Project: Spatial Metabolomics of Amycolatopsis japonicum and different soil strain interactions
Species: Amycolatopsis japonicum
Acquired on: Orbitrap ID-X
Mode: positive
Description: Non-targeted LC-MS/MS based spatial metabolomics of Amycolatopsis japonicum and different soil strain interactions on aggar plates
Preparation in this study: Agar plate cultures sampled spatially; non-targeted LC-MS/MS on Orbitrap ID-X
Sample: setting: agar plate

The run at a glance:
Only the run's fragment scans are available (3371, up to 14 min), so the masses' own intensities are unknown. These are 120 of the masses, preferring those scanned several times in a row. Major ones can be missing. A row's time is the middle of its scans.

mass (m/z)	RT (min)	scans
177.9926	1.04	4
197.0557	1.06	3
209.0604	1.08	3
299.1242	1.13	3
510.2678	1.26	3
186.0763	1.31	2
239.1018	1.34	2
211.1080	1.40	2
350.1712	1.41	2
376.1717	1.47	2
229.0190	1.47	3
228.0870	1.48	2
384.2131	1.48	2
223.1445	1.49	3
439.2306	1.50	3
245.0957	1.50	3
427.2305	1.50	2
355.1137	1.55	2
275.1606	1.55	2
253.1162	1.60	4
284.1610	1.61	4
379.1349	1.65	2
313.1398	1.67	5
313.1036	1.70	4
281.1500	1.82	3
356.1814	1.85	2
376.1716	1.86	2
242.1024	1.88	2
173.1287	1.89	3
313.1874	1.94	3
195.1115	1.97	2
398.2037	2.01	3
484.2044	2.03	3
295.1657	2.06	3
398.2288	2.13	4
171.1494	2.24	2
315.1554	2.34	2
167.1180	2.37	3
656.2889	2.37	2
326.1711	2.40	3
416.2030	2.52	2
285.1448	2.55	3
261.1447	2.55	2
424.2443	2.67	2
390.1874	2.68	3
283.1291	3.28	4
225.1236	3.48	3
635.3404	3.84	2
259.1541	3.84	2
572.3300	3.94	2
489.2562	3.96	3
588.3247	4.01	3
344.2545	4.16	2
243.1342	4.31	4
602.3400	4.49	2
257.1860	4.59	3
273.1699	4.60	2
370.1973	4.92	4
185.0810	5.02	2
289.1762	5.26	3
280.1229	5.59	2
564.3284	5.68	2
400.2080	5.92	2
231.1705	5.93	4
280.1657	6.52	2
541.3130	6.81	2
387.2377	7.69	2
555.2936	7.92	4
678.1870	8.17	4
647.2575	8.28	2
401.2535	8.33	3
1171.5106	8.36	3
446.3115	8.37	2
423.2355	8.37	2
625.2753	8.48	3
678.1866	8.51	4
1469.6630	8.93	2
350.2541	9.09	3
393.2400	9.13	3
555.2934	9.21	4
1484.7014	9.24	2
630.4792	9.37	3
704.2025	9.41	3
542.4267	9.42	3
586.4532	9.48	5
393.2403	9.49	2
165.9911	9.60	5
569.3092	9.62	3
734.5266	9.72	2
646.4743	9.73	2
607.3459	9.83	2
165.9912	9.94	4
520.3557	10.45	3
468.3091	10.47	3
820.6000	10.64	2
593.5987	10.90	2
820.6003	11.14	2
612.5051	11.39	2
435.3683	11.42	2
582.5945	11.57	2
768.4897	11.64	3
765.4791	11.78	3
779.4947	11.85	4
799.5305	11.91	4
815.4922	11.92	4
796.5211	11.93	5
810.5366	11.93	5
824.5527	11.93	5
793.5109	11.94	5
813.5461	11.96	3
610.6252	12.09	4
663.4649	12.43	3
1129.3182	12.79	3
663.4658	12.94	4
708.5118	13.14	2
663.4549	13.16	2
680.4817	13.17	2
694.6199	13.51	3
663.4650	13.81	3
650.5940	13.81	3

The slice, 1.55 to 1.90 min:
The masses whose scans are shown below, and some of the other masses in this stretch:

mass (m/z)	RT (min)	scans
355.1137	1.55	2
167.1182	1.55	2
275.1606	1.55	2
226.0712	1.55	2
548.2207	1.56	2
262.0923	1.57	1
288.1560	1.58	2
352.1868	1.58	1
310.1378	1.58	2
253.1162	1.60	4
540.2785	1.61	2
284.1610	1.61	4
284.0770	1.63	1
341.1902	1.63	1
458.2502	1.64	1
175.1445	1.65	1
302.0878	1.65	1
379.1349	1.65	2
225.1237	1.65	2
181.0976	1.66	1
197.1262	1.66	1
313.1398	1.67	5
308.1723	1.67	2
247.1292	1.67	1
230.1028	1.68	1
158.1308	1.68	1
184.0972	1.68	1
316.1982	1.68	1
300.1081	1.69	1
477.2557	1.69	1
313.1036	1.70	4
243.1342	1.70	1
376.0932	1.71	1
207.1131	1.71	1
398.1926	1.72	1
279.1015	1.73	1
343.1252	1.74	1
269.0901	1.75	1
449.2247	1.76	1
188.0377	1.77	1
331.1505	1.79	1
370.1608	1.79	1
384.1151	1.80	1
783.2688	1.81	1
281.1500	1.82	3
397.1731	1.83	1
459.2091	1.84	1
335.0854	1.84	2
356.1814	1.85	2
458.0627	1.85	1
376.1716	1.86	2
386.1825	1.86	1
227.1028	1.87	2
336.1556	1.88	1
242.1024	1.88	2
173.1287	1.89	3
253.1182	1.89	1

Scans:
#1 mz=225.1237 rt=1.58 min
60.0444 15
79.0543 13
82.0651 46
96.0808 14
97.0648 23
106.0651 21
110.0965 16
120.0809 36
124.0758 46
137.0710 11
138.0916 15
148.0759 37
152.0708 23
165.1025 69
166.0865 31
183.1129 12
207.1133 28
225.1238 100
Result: Ion C11H17N2O3+, likely [M+H]+ of C11H16N2O3; structure open.
Peak formulas, by exact mass:
- 225.1238: C11H17N2O3+ (precursor)
- 207.1133: C11H15N2O2+
- 183.1129: C9H15N2O2+
- 166.0865: C9H12NO2+
- 165.1025: C9H13N2O+
- 152.0708: C8H10NO2+
- 148.0759: C9H10NO+
- 138.0916: C8H12NO+
- 137.0710: C7H9N2O+
- 124.0758: C7H10NO+
- 120.0809: C8H10N+
- 110.0965: C7H12N+
- 106.0651: C7H8N+
- 97.0648: C6H9O+
- 96.0808: C6H10N+
- 82.0651: C5H8N+
- 79.0543: C6H7+
- 60.0444: C2H6NO+

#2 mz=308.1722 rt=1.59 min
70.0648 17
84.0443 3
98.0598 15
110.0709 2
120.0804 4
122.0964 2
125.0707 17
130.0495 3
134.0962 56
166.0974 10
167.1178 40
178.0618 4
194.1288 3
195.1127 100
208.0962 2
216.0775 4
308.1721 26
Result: Ion C14H22N5O3+, likely [M+H]+ of C14H21N5O3; structure open.
Peak formulas, by exact mass:
- 308.1721: C14H22N5O3+ (precursor)
- 216.0775: C11H10N3O2+
- 195.1127: C10H15N2O2+
- 167.1178: C9H15N2O+
- 166.0974: C8H12N3O+
- 134.0962: C9H12N+
- 125.0707: C6H9N2O+
- 120.0804: C8H10N+
- 98.0598: C5H8NO+
- 70.0648: C4H8N+

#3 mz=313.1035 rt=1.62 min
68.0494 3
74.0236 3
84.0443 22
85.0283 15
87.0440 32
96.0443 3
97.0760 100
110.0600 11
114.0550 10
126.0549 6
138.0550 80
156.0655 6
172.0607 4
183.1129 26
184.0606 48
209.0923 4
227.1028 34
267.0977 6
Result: Ion formula probably C13H17N2O7+.
Peak formulas, by exact mass:
- 267.0977: C12H15N2O5+
- 227.1028: C10H15N2O4+
- 184.0606: C8H10NO4+
- 183.1129: C9H15N2O2+
- 172.0607: C7H10NO4+
- 156.0655: C7H10NO3+
- 138.0550: C7H8NO2+
- 126.0549: C6H8NO2+
- 114.0550: C5H8NO2+
- 110.0600: C6H8NO+
- 97.0760: C5H9N2+
- 87.0440: C4H7O2+
- 85.0283: C4H5O2+
- 84.0443: C4H6NO+

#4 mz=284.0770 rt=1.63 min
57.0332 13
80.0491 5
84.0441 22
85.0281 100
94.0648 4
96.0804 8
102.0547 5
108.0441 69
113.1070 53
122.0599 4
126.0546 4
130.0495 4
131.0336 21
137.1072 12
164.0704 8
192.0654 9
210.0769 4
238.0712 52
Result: The ion is C12H14NO7+.
Peak formulas, by exact mass:
- 238.0712: C11H12NO5+
- 192.0654: C10H10NO3+
- 164.0704: C9H10NO2+
- 131.0336: C5H7O4+
- 130.0495: C5H8NO3+
- 122.0599: C7H8NO+
- 108.0441: C6H6NO+
- 102.0547: C4H8NO2+
- 96.0804: C6H10N+
- 94.0648: C6H8N+
- 85.0281: C4H5O2+
- 84.0441: C4H6NO+
- 80.0491: C5H6N+
- 57.0332: C3H5O+

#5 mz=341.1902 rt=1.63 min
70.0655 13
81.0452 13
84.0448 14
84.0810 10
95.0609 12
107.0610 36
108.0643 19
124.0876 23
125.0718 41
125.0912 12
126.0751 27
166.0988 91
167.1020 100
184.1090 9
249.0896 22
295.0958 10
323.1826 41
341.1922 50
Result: Fragments with one fitting formula: 95.0609 C5H7N2+, 84.0810 C5H10N+, 84.0448 C4H6NO+, 81.0452 C4H5N2+, 70.0655 C4H8N+. No confident formula. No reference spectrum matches.

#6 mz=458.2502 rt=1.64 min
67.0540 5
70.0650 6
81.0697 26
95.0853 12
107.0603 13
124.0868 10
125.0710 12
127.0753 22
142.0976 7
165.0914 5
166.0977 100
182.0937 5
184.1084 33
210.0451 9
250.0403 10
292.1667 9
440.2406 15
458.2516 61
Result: Candidate ion formulas, none certain: C21H36N3O8+ 0.85. Top candidate: [M+H]+ of C21H35N3O8. If C21H36N3O8+: peaks explained: 440.2406 C21H34N3O7+, 184.1084 C8H14N3O2+, 166.0977 C8H12N3O+, 165.0914 C10H13O2+, 142.0976 C6H12N3O+, 127.0753 C7H11O2+, 125.0710 C6H9N2O+, 124.0868 C6H10N3+, 107.0603 C6H7N2+, 95.0853 C7H11+, 81.0697 C6H9+, 70.0650 C4H8N+, 67.0540 C5H7+. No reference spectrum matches.

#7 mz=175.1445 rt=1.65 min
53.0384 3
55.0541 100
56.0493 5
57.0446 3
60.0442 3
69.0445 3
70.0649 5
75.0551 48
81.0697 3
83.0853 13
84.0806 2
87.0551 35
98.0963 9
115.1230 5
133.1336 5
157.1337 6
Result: Ion C8H19N2O2+, likely [M+H]+ of C8H18N2O2; structure open.
Peak formulas, by exact mass:
- 157.1337: C8H17N2O+
- 133.1336: C6H17N2O+
- 115.1230: C6H15N2+
- 98.0963: C6H12N+
- 87.0551: C3H7N2O+
- 83.0853: C6H11+
- 75.0551: C2H7N2O+
- 70.0649: C4H8N+
- 56.0493: C3H6N+
- 55.0541: C4H7+

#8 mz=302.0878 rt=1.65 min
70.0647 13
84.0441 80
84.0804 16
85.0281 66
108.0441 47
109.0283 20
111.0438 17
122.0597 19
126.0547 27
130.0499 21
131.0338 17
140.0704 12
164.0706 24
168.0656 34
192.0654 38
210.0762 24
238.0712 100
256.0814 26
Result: Ion C12H16NO8+, likely [M+H]+ of C12H15NO8; structure open.
Peak formulas, by exact mass:
- 256.0814: C11H14NO6+
- 238.0712: C11H12NO5+
- 210.0762: C10H12NO4+
- 192.0654: C10H10NO3+
- 168.0656: C8H10NO3+
- 164.0706: C9H10NO2+
- 140.0704: C7H10NO2+
- 131.0338: C5H7O4+
- 130.0499: C5H8NO3+
- 126.0547: C6H8NO2+
- 122.0597: C7H8NO+
- 111.0438: C6H7O2+
- 109.0283: C6H5O2+
- 108.0441: C6H6NO+
- 85.0281: C4H5O2+
- 84.0804: C5H10N+
- 84.0441: C4H6NO+
- 70.0647: C4H8N+

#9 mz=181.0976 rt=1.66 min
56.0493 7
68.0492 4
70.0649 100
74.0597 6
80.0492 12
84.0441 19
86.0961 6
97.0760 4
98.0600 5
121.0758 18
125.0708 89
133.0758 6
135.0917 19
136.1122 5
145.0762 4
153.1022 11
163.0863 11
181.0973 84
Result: The ion is C9H13N2O2+.
Peak formulas, by exact mass:
- 181.0973: C9H13N2O2+ (precursor)
- 163.0863: C9H11N2O+
- 153.1022: C8H13N2O+
- 135.0917: C8H11N2+
- 133.0758: C8H9N2+
- 125.0708: C6H9N2O+
- 121.0758: C7H9N2+
- 98.0600: C5H8NO+
- 84.0441: C4H6NO+
- 80.0492: C5H6N+
- 74.0597: C3H8NO+
- 70.0649: C4H8N+
- 68.0492: C4H6N+
- 56.0493: C3H6N+

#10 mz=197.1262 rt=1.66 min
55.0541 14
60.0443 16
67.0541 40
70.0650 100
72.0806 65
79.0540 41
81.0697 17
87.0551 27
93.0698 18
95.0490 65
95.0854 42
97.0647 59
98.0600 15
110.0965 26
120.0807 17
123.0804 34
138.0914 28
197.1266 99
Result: Elutes with scan 7, and together they fit one molecule, C8H18N2O2, as [M+H]+ there and [M+Na]+ here. That would make the ion C8H18N2NaO2+.
Peak formulas, by exact mass:
- 197.1266: C8H18N2NaO2+ (precursor)
- 138.0914: C8H12NO+
- 123.0804: C8H11O+
- 120.0807: C8H10N+
- 110.0965: C7H12N+
- 98.0600: C5H8NO+
- 97.0647: C6H9O+
- 95.0854: C7H11+
- 95.0490: C6H7O+
- 93.0698: C7H9+
- 87.0551: C3H7N2O+
- 81.0697: C6H9+
- 79.0540: C6H7+
- 72.0806: C4H10N+
- 70.0650: C4H8N+
- 67.0541: C5H7+
- 60.0443: C2H6NO+
- 55.0541: C4H7+

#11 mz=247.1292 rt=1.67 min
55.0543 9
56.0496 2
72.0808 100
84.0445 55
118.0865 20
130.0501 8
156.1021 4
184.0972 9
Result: The ion is C10H19N2O5+. Class: Carboxylic acids and derivatives.
Peak formulas, by exact mass:
- 184.0972: C9H14NO3+
- 156.1021: C8H14NO2+
- 130.0501: C5H8NO3+
- 118.0865: C5H12NO2+
- 84.0445: C4H6NO+
- 72.0808: C4H10N+
- 55.0543: C4H7+

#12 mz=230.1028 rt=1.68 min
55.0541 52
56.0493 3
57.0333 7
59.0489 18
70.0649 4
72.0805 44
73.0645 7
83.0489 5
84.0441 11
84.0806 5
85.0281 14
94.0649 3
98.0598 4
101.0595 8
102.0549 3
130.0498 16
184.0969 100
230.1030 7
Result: The ion is C10H16NO5+. Class: Carboxylic acids and derivatives.
Peak formulas, by exact mass:
- 230.1030: C10H16NO5+ (precursor)
- 184.0969: C9H14NO3+
- 130.0498: C5H8NO3+
- 101.0595: C5H9O2+
- 85.0281: C4H5O2+
- 84.0806: C5H10N+
- 84.0441: C4H6NO+
- 83.0489: C5H7O+
- 73.0645: C4H9O+
- 72.0805: C4H10N+
- 59.0489: C3H7O+
- 57.0333: C3H5O+
- 55.0541: C4H7+

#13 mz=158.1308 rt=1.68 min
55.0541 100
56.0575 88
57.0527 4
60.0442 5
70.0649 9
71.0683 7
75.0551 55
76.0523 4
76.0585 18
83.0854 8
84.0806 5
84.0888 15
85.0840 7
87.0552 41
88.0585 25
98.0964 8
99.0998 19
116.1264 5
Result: Fragments with one fitting formula: 83.0854 C6H11+. No confident formula. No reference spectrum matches.

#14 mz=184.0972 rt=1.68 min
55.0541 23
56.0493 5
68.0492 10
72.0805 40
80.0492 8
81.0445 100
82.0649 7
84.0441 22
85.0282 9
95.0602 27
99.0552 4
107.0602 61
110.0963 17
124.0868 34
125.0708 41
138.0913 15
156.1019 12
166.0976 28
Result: The ion is C9H14NO3+. This scan alone may not settle the call. Some main peaks are unassigned, so the spectrum may be mixed.

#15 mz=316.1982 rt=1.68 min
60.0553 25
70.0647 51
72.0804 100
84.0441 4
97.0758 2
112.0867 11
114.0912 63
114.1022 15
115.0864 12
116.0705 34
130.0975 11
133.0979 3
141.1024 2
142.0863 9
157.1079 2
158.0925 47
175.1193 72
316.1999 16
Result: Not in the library, but it fragments like Arg-C5:0 (CCCCC(=O)NC(CCCNC(=N)N)C(=O)O) offset by +57.0215 = +C2H3NO. Formula C13H25N5O4, [M+H]+. The scaffold is a hypothesis.
Peak formulas, by exact mass:
- 316.1999: C13H26N5O4+ (precursor)
- 175.1193: C6H15N4O2+
- 158.0925: C6H12N3O2+
- 157.1079: C6H13N4O+
- 142.0863: C7H12NO2+
- 141.1024: C7H13N2O+
- 133.0979: C5H13N2O2+
- 130.0975: C5H12N3O+
- 116.0705: C5H10NO2+
- 115.0864: C5H11N2O+
- 114.1022: C5H12N3+
- 114.0912: C6H12NO+
- 112.0867: C5H10N3+
- 97.0758: C5H9N2+
- 72.0804: C4H10N+
- 70.0647: C4H8N+

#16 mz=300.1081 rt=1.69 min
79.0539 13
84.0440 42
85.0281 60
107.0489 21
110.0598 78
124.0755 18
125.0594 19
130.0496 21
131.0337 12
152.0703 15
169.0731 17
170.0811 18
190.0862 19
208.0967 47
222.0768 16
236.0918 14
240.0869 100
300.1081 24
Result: Ion C13H18NO7+, likely [M+H]+ of C13H17NO7; structure open.
Peak formulas, by exact mass:
- 300.1081: C13H18NO7+ (precursor)
- 240.0869: C11H14NO5+
- 236.0918: C12H14NO4+
- 222.0768: C11H12NO4+
- 208.0967: C11H14NO3+
- 190.0862: C11H12NO2+
- 170.0811: C8H12NO3+
- 169.0731: C8H11NO3+•
- 152.0703: C8H10NO2+
- 131.0337: C5H7O4+
- 130.0496: C5H8NO3+
- 125.0594: C7H9O2+
- 124.0755: C7H10NO+
- 110.0598: C6H8NO+
- 107.0489: C7H7O+
- 85.0281: C4H5O2+
- 84.0440: C4H6NO+
- 79.0539: C6H7+

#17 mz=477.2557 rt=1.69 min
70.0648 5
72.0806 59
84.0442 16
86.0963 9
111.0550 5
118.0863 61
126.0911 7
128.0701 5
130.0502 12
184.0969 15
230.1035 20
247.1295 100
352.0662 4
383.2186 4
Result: Fragments with one fitting formula: 130.0502 C5H8NO3+, 126.0911 C7H12NO+, 118.0863 C5H12NO2+, 86.0963 C5H12N+, 84.0442 C4H6NO+, 72.0806 C4H10N+. Candidate ion formulas, none certain: C20H37N4O9+ 0.17. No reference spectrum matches.

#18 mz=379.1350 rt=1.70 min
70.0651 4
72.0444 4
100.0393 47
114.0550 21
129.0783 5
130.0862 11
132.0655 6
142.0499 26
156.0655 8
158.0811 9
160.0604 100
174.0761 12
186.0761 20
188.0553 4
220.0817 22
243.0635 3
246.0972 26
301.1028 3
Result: Ion C14H23N2O10+, likely [M+H]+ of C14H22N2O10; structure open. Class: Carboxylic acids and derivatives.
Peak formulas, by exact mass:
- 246.0972: C10H16NO6+
- 220.0817: C8H14NO6+
- 186.0761: C8H12NO4+
- 174.0761: C7H12NO4+
- 160.0604: C6H10NO4+
- 158.0811: C7H12NO3+
- 156.0655: C7H10NO3+
- 142.0499: C6H8NO3+
- 132.0655: C5H10NO3+
- 130.0862: C6H12NO2+
- 114.0550: C5H8NO2+
- 100.0393: C4H6NO2+
- 72.0444: C3H6NO+
- 70.0651: C4H8N+

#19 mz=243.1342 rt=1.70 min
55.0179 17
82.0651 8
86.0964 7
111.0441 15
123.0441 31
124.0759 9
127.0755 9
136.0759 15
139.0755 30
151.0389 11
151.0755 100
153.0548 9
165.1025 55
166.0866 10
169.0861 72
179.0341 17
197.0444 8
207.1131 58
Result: Ion formula probably C11H19N2O4+.
Peak formulas, by exact mass:
- 207.1131: C11H15N2O2+
- 169.0861: C9H13O3+
- 166.0866: C9H12NO2+
- 165.1025: C9H13N2O+
- 153.0548: C8H9O3+
- 151.0755: C9H11O2+
- 151.0389: C8H7O3+
- 139.0755: C8H11O2+
- 136.0759: C8H10NO+
- 127.0755: C7H11O2+
- 124.0759: C7H10NO+
- 123.0441: C7H7O2+
- 111.0441: C6H7O2+
- 86.0964: C5H12N+
- 82.0651: C5H8N+
- 55.0179: C3H3O+

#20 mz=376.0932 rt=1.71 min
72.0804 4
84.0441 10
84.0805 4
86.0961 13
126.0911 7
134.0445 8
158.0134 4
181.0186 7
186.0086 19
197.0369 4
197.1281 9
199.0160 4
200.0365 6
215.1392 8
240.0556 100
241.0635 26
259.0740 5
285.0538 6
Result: Reads as iron adduct ion (FeC13H24N2O7+).

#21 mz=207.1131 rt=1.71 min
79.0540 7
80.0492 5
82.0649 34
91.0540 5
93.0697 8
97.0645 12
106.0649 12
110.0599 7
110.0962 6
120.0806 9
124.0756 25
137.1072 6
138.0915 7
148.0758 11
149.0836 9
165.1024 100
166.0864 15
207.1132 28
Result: Comes out with scan 1, and the two masses fit one molecule, C11H16N2O3, as [M+H]+ there and [M+H-H2O]+ here. The ion is then C11H15N2O2+.
Peak formulas, by exact mass:
- 207.1132: C11H15N2O2+ (precursor)
- 166.0864: C9H12NO2+
- 165.1024: C9H13N2O+
- 148.0758: C9H10NO+
- 138.0915: C8H12NO+
- 137.1072: C8H13N2+
- 124.0756: C7H10NO+
- 120.0806: C8H10N+
- 110.0962: C7H12N+
- 110.0599: C6H8NO+
- 106.0649: C7H8N+
- 97.0645: C6H9O+
- 93.0697: C7H9+
- 91.0540: C7H7+
- 82.0649: C5H8N+
- 80.0492: C5H6N+
- 79.0540: C6H7+

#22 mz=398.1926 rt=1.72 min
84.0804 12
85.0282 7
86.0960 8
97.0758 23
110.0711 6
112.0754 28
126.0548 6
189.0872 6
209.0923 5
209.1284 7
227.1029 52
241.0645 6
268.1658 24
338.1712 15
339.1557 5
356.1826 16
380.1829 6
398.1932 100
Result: Ion formula probably C18H28N3O7+.
Peak formulas, by exact mass:
- 398.1932: C18H28N3O7+ (precursor)
- 380.1829: C18H26N3O6+
- 339.1557: C16H23N2O6+
- 338.1712: C16H24N3O5+
- 268.1658: C13H22N3O3+
- 227.1029: C10H15N2O4+
- 209.1284: C11H17N2O2+
- 209.0923: C10H13N2O3+
- 189.0872: C7H13N2O4+
- 126.0548: C6H8NO2+
- 112.0754: C6H10NO+
- 110.0711: C5H8N3+
- 97.0758: C5H9N2+
- 86.0960: C5H12N+
- 85.0282: C4H5O2+
- 84.0804: C5H10N+

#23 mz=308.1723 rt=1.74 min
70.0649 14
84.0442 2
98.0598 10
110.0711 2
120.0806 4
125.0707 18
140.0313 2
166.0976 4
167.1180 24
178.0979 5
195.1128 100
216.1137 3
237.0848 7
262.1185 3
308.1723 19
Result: Ion C14H22N5O3+, likely [M+H]+ of C14H21N5O3; structure open.
Peak formulas, by exact mass:
- 308.1723: C14H22N5O3+ (precursor)
- 195.1128: C10H15N2O2+
- 178.0979: C9H12N3O+
- 167.1180: C9H15N2O+
- 166.0976: C8H12N3O+
- 125.0707: C6H9N2O+
- 120.0806: C8H10N+
- 98.0598: C5H8NO+
- 70.0649: C4H8N+

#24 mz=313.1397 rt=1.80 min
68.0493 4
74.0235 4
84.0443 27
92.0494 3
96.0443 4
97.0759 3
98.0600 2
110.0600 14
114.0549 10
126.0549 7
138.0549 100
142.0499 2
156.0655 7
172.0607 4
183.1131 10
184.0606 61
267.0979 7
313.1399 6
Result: The ion is C14H21N2O6+.
Peak formulas, by exact mass:
- 313.1399: C14H21N2O6+ (precursor)
- 267.0979: C12H15N2O5+
- 184.0606: C8H10NO4+
- 183.1131: C9H15N2O2+
- 172.0607: C7H10NO4+
- 156.0655: C7H10NO3+
- 138.0549: C7H8NO2+
- 126.0549: C6H8NO2+
- 114.0549: C5H8NO2+
- 110.0600: C6H8NO+
- 84.0443: C4H6NO+
- 74.0235: C2H4NO2+
- 68.0493: C4H6N+

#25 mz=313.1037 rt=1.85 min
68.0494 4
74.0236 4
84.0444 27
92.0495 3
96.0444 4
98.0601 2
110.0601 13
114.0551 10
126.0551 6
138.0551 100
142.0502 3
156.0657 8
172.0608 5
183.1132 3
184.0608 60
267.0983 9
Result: The ion is C13H17N2O7+.
Peak formulas, by exact mass:
- 267.0983: C12H15N2O5+
- 184.0608: C8H10NO4+
- 172.0608: C7H10NO4+
- 156.0657: C7H10NO3+
- 138.0551: C7H8NO2+
- 126.0551: C6H8NO2+
- 114.0551: C5H8NO2+
- 110.0601: C6H8NO+
- 84.0444: C4H6NO+
- 74.0236: C2H4NO2+

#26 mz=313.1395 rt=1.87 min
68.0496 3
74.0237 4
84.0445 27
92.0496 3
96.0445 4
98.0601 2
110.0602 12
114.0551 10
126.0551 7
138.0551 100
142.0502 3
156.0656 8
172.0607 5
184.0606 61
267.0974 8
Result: The ion is C14H21N2O6+.
Peak formulas, by exact mass:
- 267.0974: C12H15N2O5+
- 184.0606: C8H10NO4+
- 172.0607: C7H10NO4+
- 156.0656: C7H10NO3+
- 138.0551: C7H8NO2+
- 126.0551: C6H8NO2+
- 114.0551: C5H8NO2+
- 110.0602: C6H8NO+
- 96.0445: C5H6NO+
- 84.0445: C4H6NO+
- 74.0237: C2H4NO2+

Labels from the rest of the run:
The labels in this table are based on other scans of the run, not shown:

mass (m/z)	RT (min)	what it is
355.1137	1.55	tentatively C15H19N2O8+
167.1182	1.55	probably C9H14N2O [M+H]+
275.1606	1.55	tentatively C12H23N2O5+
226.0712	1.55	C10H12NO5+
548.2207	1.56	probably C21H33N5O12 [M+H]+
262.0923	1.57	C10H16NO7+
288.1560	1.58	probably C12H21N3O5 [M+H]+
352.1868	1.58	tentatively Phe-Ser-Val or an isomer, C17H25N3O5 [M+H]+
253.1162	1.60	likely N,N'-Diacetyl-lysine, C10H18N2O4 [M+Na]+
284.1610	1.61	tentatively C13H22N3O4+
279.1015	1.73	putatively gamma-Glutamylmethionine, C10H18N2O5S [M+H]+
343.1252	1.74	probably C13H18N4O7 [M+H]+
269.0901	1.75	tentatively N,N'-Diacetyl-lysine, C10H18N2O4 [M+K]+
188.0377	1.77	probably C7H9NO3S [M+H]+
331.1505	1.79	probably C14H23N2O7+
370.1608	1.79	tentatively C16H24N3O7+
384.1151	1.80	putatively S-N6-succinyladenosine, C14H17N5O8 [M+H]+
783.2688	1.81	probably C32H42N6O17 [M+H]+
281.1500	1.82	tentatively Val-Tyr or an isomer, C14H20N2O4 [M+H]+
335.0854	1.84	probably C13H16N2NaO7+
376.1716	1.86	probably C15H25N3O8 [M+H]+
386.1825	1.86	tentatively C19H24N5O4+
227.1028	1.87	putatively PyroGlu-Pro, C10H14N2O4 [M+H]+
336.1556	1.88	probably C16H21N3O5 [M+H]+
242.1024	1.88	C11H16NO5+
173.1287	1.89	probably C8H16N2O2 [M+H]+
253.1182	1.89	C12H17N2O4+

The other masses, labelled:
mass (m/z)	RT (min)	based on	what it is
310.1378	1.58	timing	probably [M+Na]+ of the molecule that gives 288.1560 (C12H21N3O5)
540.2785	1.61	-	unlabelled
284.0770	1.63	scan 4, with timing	probably [M+H-H2O]+ of the molecule that gives 302.0878 (C12H15NO8)
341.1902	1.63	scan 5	unlabelled
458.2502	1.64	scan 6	unlabelled
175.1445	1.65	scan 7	probably C8H18N2O2 [M+H]+
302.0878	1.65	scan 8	probably C12H15NO8 [M+H]+
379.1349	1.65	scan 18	probably C14H22N2O10 [M+H]+
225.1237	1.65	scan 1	probably C11H16N2O3 [M+H]+
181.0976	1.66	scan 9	C9H13N2O2+
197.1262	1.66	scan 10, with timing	probably [M+Na]+ of the molecule that gives 175.1445 (C8H18N2O2)
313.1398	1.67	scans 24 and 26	C14H21N2O6+
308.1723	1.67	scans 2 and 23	probably C14H21N5O3 [M+H]+
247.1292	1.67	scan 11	C10H19N2O5+
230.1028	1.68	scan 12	C10H16NO5+
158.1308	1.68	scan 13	unlabelled
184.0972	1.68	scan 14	probably C9H14NO3+ (the spectrum may be mixed)
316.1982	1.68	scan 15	probably C13H25N5O4 [M+H]+
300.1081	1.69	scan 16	probably C13H17NO7 [M+H]+
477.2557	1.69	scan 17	unlabelled
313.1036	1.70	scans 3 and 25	tentatively C13H17N2O7+
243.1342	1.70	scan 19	tentatively C11H19N2O4+
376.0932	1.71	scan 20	probably an iron adduct ion
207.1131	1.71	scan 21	C11H15N2O2+
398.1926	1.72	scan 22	tentatively C18H28N3O7+
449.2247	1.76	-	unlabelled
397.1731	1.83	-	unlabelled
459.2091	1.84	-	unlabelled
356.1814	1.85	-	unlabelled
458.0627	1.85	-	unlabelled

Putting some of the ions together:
- At 1.58 min, 2 masses probably come from one molecule, C12H21N3O5: 288.1560 [M+H]+ and 310.1378 [M+Na]+.
- At 1.65 min, 2 masses probably come from one molecule, C8H18N2O2: 175.1445 [M+H]+ and 197.1262 [M+Na]+.
- At 1.65 min, 2 masses probably come from one molecule, C12H15NO8: 302.0878 [M+H]+ and 284.0770 [M+H-H2O]+.